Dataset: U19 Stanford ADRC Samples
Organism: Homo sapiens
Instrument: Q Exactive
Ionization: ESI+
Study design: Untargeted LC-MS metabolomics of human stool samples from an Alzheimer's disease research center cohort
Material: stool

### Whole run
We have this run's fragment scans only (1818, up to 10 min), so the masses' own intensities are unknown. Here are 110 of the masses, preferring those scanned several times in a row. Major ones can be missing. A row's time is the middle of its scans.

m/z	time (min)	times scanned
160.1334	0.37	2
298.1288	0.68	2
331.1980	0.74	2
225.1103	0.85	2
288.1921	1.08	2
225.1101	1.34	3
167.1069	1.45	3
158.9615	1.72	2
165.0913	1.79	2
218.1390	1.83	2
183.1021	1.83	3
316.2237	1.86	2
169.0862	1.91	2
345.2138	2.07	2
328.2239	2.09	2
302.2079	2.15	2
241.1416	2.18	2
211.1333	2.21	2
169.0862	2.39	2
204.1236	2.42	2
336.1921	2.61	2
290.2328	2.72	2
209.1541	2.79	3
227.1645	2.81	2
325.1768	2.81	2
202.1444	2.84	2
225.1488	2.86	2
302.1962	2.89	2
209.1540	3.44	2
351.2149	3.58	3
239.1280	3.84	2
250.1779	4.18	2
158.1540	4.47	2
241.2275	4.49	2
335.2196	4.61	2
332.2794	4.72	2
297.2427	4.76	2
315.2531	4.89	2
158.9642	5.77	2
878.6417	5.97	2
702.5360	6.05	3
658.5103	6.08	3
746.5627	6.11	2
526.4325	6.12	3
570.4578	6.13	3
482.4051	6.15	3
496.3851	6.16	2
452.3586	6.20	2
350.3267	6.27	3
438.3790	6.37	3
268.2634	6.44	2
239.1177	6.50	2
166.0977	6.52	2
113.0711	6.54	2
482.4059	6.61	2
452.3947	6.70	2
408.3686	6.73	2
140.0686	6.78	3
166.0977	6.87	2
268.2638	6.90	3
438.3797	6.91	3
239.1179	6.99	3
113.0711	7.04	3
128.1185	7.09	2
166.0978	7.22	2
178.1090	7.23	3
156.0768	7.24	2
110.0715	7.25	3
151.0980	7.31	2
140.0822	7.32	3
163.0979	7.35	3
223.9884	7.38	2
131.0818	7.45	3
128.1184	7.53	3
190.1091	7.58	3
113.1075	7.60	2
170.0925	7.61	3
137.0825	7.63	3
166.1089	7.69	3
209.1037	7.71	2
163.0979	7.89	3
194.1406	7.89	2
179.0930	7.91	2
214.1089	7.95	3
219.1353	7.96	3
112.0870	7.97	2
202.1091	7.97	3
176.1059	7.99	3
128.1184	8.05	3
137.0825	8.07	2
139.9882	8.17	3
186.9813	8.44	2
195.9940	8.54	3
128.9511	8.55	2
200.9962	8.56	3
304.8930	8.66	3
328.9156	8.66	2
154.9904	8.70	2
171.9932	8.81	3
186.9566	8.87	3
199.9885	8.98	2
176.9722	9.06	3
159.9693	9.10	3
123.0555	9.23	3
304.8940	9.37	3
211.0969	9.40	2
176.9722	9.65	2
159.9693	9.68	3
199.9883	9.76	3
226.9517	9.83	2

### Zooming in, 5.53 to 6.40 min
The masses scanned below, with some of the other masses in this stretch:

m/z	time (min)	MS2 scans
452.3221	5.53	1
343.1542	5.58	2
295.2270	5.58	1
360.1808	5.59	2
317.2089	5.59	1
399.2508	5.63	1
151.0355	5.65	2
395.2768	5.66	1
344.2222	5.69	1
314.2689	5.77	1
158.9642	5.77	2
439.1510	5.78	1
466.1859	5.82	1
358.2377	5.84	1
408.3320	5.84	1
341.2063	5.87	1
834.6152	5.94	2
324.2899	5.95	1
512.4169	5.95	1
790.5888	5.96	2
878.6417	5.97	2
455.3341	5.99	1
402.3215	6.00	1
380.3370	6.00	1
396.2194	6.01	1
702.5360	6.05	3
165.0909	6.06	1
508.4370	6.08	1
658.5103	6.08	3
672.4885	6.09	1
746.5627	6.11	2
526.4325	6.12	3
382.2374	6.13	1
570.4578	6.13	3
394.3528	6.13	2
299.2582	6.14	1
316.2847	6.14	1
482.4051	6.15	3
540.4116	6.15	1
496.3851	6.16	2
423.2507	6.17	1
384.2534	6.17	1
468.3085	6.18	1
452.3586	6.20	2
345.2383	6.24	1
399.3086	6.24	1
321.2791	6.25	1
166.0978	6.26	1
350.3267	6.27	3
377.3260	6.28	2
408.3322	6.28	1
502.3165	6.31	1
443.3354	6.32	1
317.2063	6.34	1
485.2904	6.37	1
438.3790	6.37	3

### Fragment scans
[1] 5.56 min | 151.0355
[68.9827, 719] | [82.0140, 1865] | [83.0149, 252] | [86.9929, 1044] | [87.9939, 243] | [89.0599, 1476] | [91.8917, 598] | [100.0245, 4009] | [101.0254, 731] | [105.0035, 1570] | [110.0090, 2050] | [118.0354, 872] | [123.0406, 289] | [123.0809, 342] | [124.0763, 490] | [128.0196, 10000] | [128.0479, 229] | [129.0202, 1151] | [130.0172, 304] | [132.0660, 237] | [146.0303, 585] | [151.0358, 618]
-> Probably not a sample metabolite as such: magnesium adduct ion, MgC5H7N2O2+.

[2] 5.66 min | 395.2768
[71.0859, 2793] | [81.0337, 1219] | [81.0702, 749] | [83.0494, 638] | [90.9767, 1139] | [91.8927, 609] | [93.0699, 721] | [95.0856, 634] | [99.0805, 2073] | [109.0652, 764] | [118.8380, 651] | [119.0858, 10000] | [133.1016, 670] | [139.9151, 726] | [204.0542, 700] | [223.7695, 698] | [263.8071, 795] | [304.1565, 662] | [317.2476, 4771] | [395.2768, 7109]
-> Ion formula probably C21H40NaO5+. This ion alone may not settle the call.
Assigned peaks:
  m/z 395.2768 C21H40NaO5+ (precursor)
  m/z 317.2476 C21H33O2+
  m/z 133.1016 C10H13+
  m/z 119.0858 C9H11+
  m/z 109.0652 C7H9O+
  m/z 99.0805 C6H11O+
  m/z 95.0856 C7H11+
  m/z 93.0699 C7H9+
  m/z 83.0494 C5H7O+
  m/z 81.0702 C6H9+
  m/z 81.0337 C5H5O+
  m/z 71.0859 C5H11+

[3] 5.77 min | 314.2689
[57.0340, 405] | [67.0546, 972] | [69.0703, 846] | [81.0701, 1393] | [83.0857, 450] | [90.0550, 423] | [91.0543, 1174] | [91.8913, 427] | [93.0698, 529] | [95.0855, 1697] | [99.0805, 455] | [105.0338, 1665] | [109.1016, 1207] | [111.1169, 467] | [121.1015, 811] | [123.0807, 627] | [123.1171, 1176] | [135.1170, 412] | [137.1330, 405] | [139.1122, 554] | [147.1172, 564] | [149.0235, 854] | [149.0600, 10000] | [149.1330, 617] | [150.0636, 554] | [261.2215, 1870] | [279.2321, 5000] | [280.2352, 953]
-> Ion formula C18H36NO3+; adduct and structure open.
Assigned peaks:
  m/z 279.2321 C18H31O2+
  m/z 261.2215 C18H29O+
  m/z 149.1330 C11H17+
  m/z 147.1172 C11H15+
  m/z 139.1122 C9H15O+
  m/z 137.1330 C10H17+
  m/z 135.1170 C10H15+
  m/z 123.1171 C9H15+
  m/z 123.0807 C8H11O+
  m/z 121.1015 C9H13+
  m/z 111.1169 C8H15+
  m/z 109.1016 C8H13+
  m/z 105.0338 C7H5O+
  m/z 99.0805 C6H11O+
  m/z 95.0855 C7H11+
  m/z 93.0698 C7H9+
  m/z 91.0543 C7H7+
  m/z 83.0857 C6H11+
  m/z 81.0701 C6H9+
  m/z 69.0703 C5H9+
  m/z 67.0546 C5H7+
  m/z 57.0340 C3H5O+

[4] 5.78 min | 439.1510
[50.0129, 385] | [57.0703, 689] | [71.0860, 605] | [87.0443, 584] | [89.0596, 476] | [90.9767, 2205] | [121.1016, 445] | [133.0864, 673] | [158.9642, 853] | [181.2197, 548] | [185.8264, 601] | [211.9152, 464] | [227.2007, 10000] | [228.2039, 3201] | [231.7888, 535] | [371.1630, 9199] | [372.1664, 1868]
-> Low-mass fragments fit 133.0864 C6H13O3+, 87.0443 C4H7O2+, 71.0860 C5H11+, 57.0703 C4H9+. No confident formula. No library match.

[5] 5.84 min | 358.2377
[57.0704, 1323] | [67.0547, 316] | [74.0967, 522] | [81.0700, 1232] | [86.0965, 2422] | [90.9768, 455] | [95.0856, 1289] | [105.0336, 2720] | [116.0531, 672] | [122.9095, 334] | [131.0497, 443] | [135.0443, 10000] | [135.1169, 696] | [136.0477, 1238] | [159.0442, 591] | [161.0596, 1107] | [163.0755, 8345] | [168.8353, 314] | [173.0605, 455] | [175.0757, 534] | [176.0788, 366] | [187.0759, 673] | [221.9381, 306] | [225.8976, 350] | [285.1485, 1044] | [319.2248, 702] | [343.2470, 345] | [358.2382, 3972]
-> Tentatively CC(C)CNC(=O)C=CCCCCCCC=Cc1ccc2c(c1)OCO2 or a related isomer (C22H31NO3, [M+H]+). Likely class: Benzodioxoles.
Assigned peaks:
  m/z 358.2382 C22H32NO3+ (precursor)
  m/z 285.1485 C18H21O3+
  m/z 187.0759 C12H11O2+
  m/z 175.0757 C11H11O2+
  m/z 173.0605 C11H9O2+
  m/z 163.0755 C10H11O2+
  m/z 161.0596 C10H9O2+
  m/z 159.0442 C10H7O2+
  m/z 135.1169 C10H15+
  m/z 135.0443 C8H7O2+
  m/z 131.0497 C9H7O+
  m/z 105.0336 C7H5O+
  m/z 95.0856 C7H11+
  m/z 86.0965 C5H12N+
  m/z 81.0700 C6H9+
  m/z 74.0967 C4H12N+
  m/z 57.0704 C4H9+
Ranked candidates for C22H31NO3 [M+H]+:
  CC(C)CNC(=O)C=CCCCCCCC=Cc1ccc2c(c1)OCO2, p=16%
  not listed, p=84%

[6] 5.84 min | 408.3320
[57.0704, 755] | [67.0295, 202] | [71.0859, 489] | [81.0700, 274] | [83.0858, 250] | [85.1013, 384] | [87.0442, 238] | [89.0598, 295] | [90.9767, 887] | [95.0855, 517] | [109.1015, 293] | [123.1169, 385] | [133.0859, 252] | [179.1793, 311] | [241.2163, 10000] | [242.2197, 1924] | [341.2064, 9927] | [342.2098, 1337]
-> C21H46NO6+; most likely C21H42O6 as [M+NH4]+. No structure assigned. Much of the strong signal is not assigned to this ion.

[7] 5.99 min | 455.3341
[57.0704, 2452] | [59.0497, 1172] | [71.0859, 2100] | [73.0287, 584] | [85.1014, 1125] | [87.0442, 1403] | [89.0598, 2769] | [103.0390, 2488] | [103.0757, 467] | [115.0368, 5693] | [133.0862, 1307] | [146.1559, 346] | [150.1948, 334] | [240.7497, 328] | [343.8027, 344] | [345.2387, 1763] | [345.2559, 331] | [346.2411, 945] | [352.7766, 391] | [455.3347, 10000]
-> C24H48NaO6+; most likely C24H48O6 as [M+Na]+. No structure assigned. Likely class: Fatty Acyls. A better scan would help confirm this.
Assigned peaks:
  m/z 455.3347 C24H48NaO6+ (precursor)
  m/z 115.0368 C3H8NaO3+
  m/z 103.0757 C5H11O2+
  m/z 103.0390 C4H7O3+
  m/z 87.0442 C4H7O2+
  m/z 85.1014 C6H13+
  m/z 73.0287 C3H5O2+
  m/z 71.0859 C5H11+
  m/z 59.0497 C3H7O+
  m/z 57.0704 C4H9+

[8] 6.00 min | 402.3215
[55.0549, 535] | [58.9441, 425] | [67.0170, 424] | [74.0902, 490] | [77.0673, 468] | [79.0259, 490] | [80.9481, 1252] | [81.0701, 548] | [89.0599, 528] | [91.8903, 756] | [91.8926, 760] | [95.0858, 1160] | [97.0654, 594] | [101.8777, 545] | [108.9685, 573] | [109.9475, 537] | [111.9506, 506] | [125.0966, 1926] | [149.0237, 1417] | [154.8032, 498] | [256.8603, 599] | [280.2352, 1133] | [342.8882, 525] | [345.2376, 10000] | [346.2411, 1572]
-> Low-mass fragments fit 125.0966 C8H13O+, 97.0654 C6H9O+, 95.0858 C7H11+, 89.0599 C4H9O2+, 81.0701 C6H9+, 55.0549 C4H7+. No confident formula. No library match.

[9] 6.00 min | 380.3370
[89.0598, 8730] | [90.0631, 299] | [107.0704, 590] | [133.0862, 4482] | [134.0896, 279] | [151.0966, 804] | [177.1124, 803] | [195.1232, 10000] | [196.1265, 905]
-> Tentatively 3,6,9,12-Tetraoxatetracosan-1-ol, CCCCCCCCCCCCOCCOCCOCCOCCO or a related isomer (C20H42O5, [M+NH4]+). Likely class: Organooxygen compounds.
Assigned peaks:
  m/z 195.1232 C8H19O5+
  m/z 151.0966 C6H15O4+
  m/z 107.0704 C4H11O3+

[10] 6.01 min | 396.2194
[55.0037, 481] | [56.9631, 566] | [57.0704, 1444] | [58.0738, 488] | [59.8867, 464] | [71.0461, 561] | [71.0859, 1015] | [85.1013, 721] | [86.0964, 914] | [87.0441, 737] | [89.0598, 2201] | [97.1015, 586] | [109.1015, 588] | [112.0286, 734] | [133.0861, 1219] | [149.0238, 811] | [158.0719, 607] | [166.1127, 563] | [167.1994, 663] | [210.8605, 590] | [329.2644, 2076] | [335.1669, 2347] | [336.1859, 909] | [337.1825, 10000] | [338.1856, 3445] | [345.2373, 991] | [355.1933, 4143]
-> Low-mass fragments fit 158.0719 C9H8N3+, 133.0861 C6H13O3+, 109.1015 C8H13+, 97.1015 C7H13+, 89.0598 C4H9O2+, 87.0441 C4H7O2+, 86.0964 C5H12N+, 85.1013 C6H13+, 71.0859 C5H11+, 57.0704 C4H9+. No confident formula. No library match.

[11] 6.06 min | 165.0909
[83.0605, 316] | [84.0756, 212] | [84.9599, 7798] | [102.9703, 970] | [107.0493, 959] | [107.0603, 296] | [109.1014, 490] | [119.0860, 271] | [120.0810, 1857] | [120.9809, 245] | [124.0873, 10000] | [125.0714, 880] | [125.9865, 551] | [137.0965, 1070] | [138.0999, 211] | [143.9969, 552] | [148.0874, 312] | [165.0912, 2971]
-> Precursor loses CO to 137.0965. Low-mass fragments fit 137.0965 C9H13O+, 125.0714 C6H9N2O+, 124.0873 C6H10N3+, 120.0810 C8H10N+, 107.0493 C7H7O+. No confident formula. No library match.

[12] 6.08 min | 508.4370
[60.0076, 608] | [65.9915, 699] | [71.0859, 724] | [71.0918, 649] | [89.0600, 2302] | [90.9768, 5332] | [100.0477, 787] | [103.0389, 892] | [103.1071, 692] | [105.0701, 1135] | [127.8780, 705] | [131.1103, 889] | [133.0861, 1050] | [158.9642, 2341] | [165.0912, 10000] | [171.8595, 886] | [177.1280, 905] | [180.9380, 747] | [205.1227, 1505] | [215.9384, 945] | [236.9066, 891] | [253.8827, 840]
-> Ion formula probably C31H58NO4+.
Assigned peaks:
  m/z 205.1227 C13H17O2+
  m/z 177.1280 C12H17O+
  m/z 165.0912 C10H13O2+
  m/z 105.0701 C8H9+
  m/z 103.0389 C4H7O3+
  m/z 71.0859 C5H11+
  m/z 60.0076 CH2NO2+

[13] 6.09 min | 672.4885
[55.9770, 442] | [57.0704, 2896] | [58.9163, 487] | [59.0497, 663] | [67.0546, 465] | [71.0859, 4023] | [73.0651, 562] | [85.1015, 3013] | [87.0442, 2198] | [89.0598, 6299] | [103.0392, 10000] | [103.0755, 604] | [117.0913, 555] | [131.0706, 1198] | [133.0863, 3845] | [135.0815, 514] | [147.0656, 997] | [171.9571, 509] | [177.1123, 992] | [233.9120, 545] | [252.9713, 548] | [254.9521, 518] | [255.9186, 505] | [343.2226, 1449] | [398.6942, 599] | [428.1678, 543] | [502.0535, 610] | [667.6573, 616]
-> Tentatively CCCCCCCCCCCCCOCCOCCOCCOCCOCCOCCOCCOCCOCCOCC(=O)O or a related isomer (C33H66O12, [M+NH4]+).
Assigned peaks:
  m/z 177.1123 C8H17O4+
  m/z 147.0656 C6H11O4+
  m/z 135.0815 C9H11O+
  m/z 133.0863 C6H13O3+
  m/z 131.0706 C6H11O3+
  m/z 117.0913 C6H13O2+
  m/z 103.0755 C5H11O2+
  m/z 103.0392 C4H7O3+
  m/z 89.0598 C4H9O2+
  m/z 87.0442 C4H7O2+
  m/z 85.1015 C6H13+
  m/z 73.0651 C4H9O+
  m/z 71.0859 C5H11+
  m/z 67.0546 C5H7+
  m/z 59.0497 C3H7O+
  m/z 57.0704 C4H9+

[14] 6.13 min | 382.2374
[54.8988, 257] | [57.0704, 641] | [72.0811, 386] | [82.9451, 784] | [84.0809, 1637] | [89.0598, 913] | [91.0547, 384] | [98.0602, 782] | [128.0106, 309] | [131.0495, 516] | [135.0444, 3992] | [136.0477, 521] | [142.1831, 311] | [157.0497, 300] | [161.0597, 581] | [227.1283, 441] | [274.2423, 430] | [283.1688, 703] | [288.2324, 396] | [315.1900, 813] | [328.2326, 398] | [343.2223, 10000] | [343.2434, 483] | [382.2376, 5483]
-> C24H32NO3+; most likely C24H31NO3 as [M+H]+. No structure assigned.

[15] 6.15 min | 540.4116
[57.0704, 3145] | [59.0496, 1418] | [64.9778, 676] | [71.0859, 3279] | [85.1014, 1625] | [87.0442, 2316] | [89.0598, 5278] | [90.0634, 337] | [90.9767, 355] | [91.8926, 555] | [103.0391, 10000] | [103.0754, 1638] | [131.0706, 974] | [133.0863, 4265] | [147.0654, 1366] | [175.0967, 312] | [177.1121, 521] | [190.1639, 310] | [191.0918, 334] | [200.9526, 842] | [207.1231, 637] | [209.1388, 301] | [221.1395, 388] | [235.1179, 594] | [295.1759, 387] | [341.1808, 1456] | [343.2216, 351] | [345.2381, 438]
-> Tentatively CCCCCCCCCCCCCOCCOCCOCCOCCOCCOCCOCC(=O)O or a related isomer (C27H54O9, [M+NH4]+). Likely class: Carboxylic acids and derivatives.
Assigned peaks:
  m/z 341.1808 C14H29O9+
  m/z 235.1179 C10H19O6+
  m/z 207.1231 C9H19O5+
  m/z 177.1121 C8H17O4+
  m/z 147.0654 C6H11O4+
  m/z 133.0863 C6H13O3+
  m/z 131.0706 C6H11O3+
  m/z 103.0754 C5H11O2+
  m/z 103.0391 C4H7O3+
  m/z 89.0598 C4H9O2+
  m/z 87.0442 C4H7O2+
  m/z 85.1014 C6H13+
  m/z 71.0859 C5H11+
  m/z 59.0496 C3H7O+
  m/z 57.0704 C4H9+

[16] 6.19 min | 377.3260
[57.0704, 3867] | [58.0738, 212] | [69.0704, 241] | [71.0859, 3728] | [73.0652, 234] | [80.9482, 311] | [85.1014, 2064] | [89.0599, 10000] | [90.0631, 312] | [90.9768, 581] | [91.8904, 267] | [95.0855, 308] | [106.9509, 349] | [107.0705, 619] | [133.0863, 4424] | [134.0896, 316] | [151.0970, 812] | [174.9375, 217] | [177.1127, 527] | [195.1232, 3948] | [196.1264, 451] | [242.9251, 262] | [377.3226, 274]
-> Tentatively 2-[2-[2-(2-tridecoxyethoxy)ethoxy]ethoxy]ethanol, CCCCCCCCCCCCCOCCOCCOCCOCCO or a related isomer (C21H44O5, [M+H]+). Likely class: Organooxygen compounds.
Assigned peaks:
  m/z 377.3226 C21H45O5+ (precursor)
  m/z 195.1232 C8H19O5+
  m/z 151.0970 C6H15O4+
  m/z 107.0705 C4H11O3+
  m/z 85.1014 C6H13+
  m/z 71.0859 C5H11+
  m/z 57.0704 C4H9+

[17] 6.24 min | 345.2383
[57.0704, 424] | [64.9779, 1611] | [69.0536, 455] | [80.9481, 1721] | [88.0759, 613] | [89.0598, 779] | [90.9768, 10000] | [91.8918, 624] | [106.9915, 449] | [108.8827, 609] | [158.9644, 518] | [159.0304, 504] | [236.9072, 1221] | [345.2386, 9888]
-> Low-mass fragments fit 89.0598 C4H9O2+, 88.0759 C4H10NO+. No confident formula. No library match.

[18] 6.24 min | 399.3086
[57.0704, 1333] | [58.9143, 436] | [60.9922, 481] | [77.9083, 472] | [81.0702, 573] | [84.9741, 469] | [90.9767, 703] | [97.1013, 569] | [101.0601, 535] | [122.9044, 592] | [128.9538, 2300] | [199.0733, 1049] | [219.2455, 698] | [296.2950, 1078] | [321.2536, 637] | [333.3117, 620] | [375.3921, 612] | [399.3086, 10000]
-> Appears at about the same time as scan 16, and together they fit one molecule, C21H44O5, as [M+H]+ there and [M+Na]+ here. So this ion is probably C21H44NaO5+.

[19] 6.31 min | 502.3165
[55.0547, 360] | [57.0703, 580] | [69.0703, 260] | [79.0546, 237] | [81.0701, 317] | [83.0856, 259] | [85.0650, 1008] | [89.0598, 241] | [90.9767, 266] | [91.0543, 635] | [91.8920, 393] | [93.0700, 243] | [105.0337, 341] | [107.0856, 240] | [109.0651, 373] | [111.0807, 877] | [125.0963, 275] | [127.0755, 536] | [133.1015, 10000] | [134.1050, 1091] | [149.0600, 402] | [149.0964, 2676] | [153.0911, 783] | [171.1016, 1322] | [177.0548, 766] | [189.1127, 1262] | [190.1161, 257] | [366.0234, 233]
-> [M+NH4]+ of C29H40O6, probably CCCc1ccc(C2OC(C(O)CO)C3OC(c4ccc(CCC)cc4)OC(CCC)C3O2)cc1. Likely class: Benzene and substituted derivatives.
Assigned peaks:
  m/z 189.1127 C9H17O4+
  m/z 177.0548 C10H9O3+
  m/z 171.1016 C9H15O3+
  m/z 153.0911 C9H13O2+
  m/z 149.0964 C10H13O+
  m/z 149.0600 C9H9O2+
  m/z 133.1015 C10H13+
  m/z 127.0755 C7H11O2+
  m/z 111.0807 C7H11O+
  m/z 91.0543 C7H7+ benzyl/tropylium
  m/z 85.0650 C5H9O+
  m/z 57.0703 C4H9+
Ranked candidates for C29H40O6 [M+NH4]+:
  CCCc1ccc(C2OC(C(O)CO)C3OC(c4ccc(CCC)cc4)OC(CCC)C3O2)cc1, p=79%
  not listed, p=21%

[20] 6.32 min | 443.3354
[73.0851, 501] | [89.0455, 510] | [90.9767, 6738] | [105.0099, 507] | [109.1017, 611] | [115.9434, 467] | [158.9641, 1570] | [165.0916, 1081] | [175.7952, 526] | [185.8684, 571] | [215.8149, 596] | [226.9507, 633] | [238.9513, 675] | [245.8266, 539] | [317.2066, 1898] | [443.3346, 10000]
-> Ion formula C23H48NaO6+; adduct and structure open. This ion alone may not settle the call.

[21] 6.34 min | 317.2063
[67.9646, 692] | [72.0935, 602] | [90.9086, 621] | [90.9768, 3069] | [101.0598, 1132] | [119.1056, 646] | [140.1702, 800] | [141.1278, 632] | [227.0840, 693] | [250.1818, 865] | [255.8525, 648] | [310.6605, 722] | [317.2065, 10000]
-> Low-mass fragments fit 141.1278 C9H17O+, 101.0598 C5H9O2+. No confident formula. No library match.

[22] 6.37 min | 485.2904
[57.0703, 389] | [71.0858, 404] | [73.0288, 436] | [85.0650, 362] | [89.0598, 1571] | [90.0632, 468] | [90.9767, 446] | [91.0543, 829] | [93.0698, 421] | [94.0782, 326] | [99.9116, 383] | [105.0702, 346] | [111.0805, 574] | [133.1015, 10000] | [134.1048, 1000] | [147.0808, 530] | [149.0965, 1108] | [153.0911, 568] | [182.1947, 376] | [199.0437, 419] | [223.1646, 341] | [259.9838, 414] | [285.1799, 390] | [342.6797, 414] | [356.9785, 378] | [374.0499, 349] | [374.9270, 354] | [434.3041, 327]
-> Comes out with scan 19, and together they fit one molecule, C29H40O6, as [M+NH4]+ there and [M+H]+ here. [M+H]+ of C29H40O6; best candidate, uncertain: CCCc1ccc(C2OC(C(O)CO)C3OC(c4ccc(CCC)cc4)OC(CCC)C3O2)cc1. Likely class: Benzene and substituted derivatives.
Assigned peaks:
  m/z 153.0911 C9H13O2+
  m/z 149.0965 C10H13O+
  m/z 147.0808 C10H11O+
  m/z 133.1015 C10H13+
  m/z 111.0805 C7H11O+
  m/z 93.0698 C7H9+
  m/z 91.0543 C7H7+
  m/z 73.0288 C3H5O2+
  m/z 71.0858 C5H11+
Ranked candidates for C29H40O6 [M+H]+:
  CCCc1ccc(C2OC(C(O)CO)C3OC(c4ccc(CCC)cc4)OC(CCC)C3O2)cc1, p=70%
  not listed, p=30%

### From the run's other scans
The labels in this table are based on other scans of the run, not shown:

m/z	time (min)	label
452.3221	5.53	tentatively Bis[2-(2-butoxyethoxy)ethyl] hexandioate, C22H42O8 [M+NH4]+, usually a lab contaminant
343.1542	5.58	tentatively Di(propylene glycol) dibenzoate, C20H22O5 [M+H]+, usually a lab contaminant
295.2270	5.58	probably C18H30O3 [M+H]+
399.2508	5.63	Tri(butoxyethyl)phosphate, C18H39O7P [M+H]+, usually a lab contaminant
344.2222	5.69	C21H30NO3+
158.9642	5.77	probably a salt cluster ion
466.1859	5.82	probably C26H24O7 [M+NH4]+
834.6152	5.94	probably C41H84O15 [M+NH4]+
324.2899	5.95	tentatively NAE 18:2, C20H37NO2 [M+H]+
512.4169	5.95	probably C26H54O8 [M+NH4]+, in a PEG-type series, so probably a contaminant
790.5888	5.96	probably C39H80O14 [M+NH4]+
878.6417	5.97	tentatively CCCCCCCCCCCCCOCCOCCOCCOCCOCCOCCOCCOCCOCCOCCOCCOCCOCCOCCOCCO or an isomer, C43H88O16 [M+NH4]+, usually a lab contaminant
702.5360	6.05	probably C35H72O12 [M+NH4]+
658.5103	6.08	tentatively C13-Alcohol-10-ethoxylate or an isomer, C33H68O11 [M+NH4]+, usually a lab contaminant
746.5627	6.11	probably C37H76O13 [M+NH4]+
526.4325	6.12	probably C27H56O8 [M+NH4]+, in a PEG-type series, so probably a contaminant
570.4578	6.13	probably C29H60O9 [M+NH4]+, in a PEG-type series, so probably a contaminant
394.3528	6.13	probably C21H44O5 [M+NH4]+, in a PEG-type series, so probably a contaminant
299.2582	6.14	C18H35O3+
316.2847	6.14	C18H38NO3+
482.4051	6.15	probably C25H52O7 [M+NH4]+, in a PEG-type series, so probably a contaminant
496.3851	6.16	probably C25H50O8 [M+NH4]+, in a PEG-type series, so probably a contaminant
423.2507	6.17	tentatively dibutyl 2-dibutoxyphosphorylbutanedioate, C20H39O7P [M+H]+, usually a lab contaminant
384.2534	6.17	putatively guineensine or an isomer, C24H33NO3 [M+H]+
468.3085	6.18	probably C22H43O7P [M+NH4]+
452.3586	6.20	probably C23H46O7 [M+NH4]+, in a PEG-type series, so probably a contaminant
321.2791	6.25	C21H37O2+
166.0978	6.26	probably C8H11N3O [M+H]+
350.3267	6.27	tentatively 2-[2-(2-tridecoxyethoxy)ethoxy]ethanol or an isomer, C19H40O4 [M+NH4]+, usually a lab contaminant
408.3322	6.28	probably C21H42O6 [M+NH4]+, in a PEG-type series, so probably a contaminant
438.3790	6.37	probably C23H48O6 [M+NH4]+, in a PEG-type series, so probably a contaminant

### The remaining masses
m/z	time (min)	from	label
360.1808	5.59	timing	probably [M+NH4]+ of the molecule that gives 343.1542 (tentatively Di(propylene glycol) dibenzoate), usually a lab contaminant
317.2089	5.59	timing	probably [M+Na]+ of the molecule that gives 295.2270 (C18H30O3)
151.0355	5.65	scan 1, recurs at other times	probably a magnesium adduct ion (perhaps background, or a peak's tail)
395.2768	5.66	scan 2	tentatively C21H40NaO5+
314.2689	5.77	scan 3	C18H36NO3+
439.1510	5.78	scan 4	unlabelled
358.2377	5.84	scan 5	tentatively CC(C)CNC(=O)C=CCCCCCCC=Cc1ccc2c(c1)OCO2 or an isomer, C22H31NO3 [M+H]+
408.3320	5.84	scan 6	probably C21H42O6 [M+NH4]+ (the spectrum may be mixed)
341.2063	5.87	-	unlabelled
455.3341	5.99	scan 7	probably C24H48O6 [M+Na]+
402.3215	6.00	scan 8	unlabelled
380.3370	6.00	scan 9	tentatively 3,6,9,12-Tetraoxatetracosan-1-ol or an isomer, C20H42O5 [M+NH4]+, usually a lab contaminant
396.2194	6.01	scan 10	unlabelled
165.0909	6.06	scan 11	unlabelled
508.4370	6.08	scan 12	tentatively C31H58NO4+
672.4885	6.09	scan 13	tentatively CCCCCCCCCCCCCOCCOCCOCCOCCOCCOCCOCCOCCOCCOCC(=O)O or an isomer, C33H66O12 [M+NH4]+, usually a lab contaminant
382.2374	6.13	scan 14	probably C24H31NO3 [M+H]+
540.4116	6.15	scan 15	tentatively CCCCCCCCCCCCCOCCOCCOCCOCCOCCOCCOCC(=O)O or an isomer, C27H54O9 [M+NH4]+, usually a lab contaminant
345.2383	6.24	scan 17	unlabelled
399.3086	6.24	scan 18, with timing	probably [M+Na]+ of the molecule that gives 377.3260 (C21H44O5), usually a lab contaminant
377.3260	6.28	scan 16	tentatively 2-[2-[2-(2-tridecoxyethoxy)ethoxy]ethoxy]ethanol or an isomer, C21H44O5 [M+H]+, usually a lab contaminant
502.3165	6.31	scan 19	likely CCCc1ccc(C2OC(C(O)CO)C3OC(c4ccc(CCC)cc4)OC(CCC)C3O2)cc1, C29H40O6 [M+NH4]+
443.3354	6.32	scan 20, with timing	probably [M+Na]+ of the molecule that gives 438.3790 (C23H48O6), in a PEG-type series, so probably a contaminant
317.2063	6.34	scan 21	unlabelled
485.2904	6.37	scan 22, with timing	probably [M+H]+ of the molecule that gives 502.3165 (C29H40O6)

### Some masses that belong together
- At 5.58 min, 2 masses probably come from one molecule, tentatively Di(propylene glycol) dibenzoate (C20H22O5), usually a lab contaminant: 343.1542 [M+H]+ and 360.1808 [M+NH4]+.
- At 5.58 min, 2 masses probably come from one molecule, C18H30O3: 295.2270 [M+H]+ and 317.2089 [M+Na]+.
- At 6.28 min, 2 masses probably come from one molecule, tentatively 2-[2-[2-(2-tridecoxyethoxy)ethoxy]ethoxy]ethanol or an isomer (C21H44O5), usually a lab contaminant: 377.3260 [M+H]+ and 399.3086 [M+Na]+.
- At 6.31 min, 2 masses probably come from one molecule, likely CCCc1ccc(C2OC(C(O)CO)C3OC(c4ccc(CCC)cc4)OC(CCC)C3O2)cc1 (C29H40O6): 502.3165 [M+NH4]+ and 485.2904 [M+H]+.
- At 6.37 min, 2 masses probably come from one molecule, C23H48O6, in a PEG-type series, so probably a contaminant: 438.3790 [M+NH4]+ and 443.3354 [M+Na]+.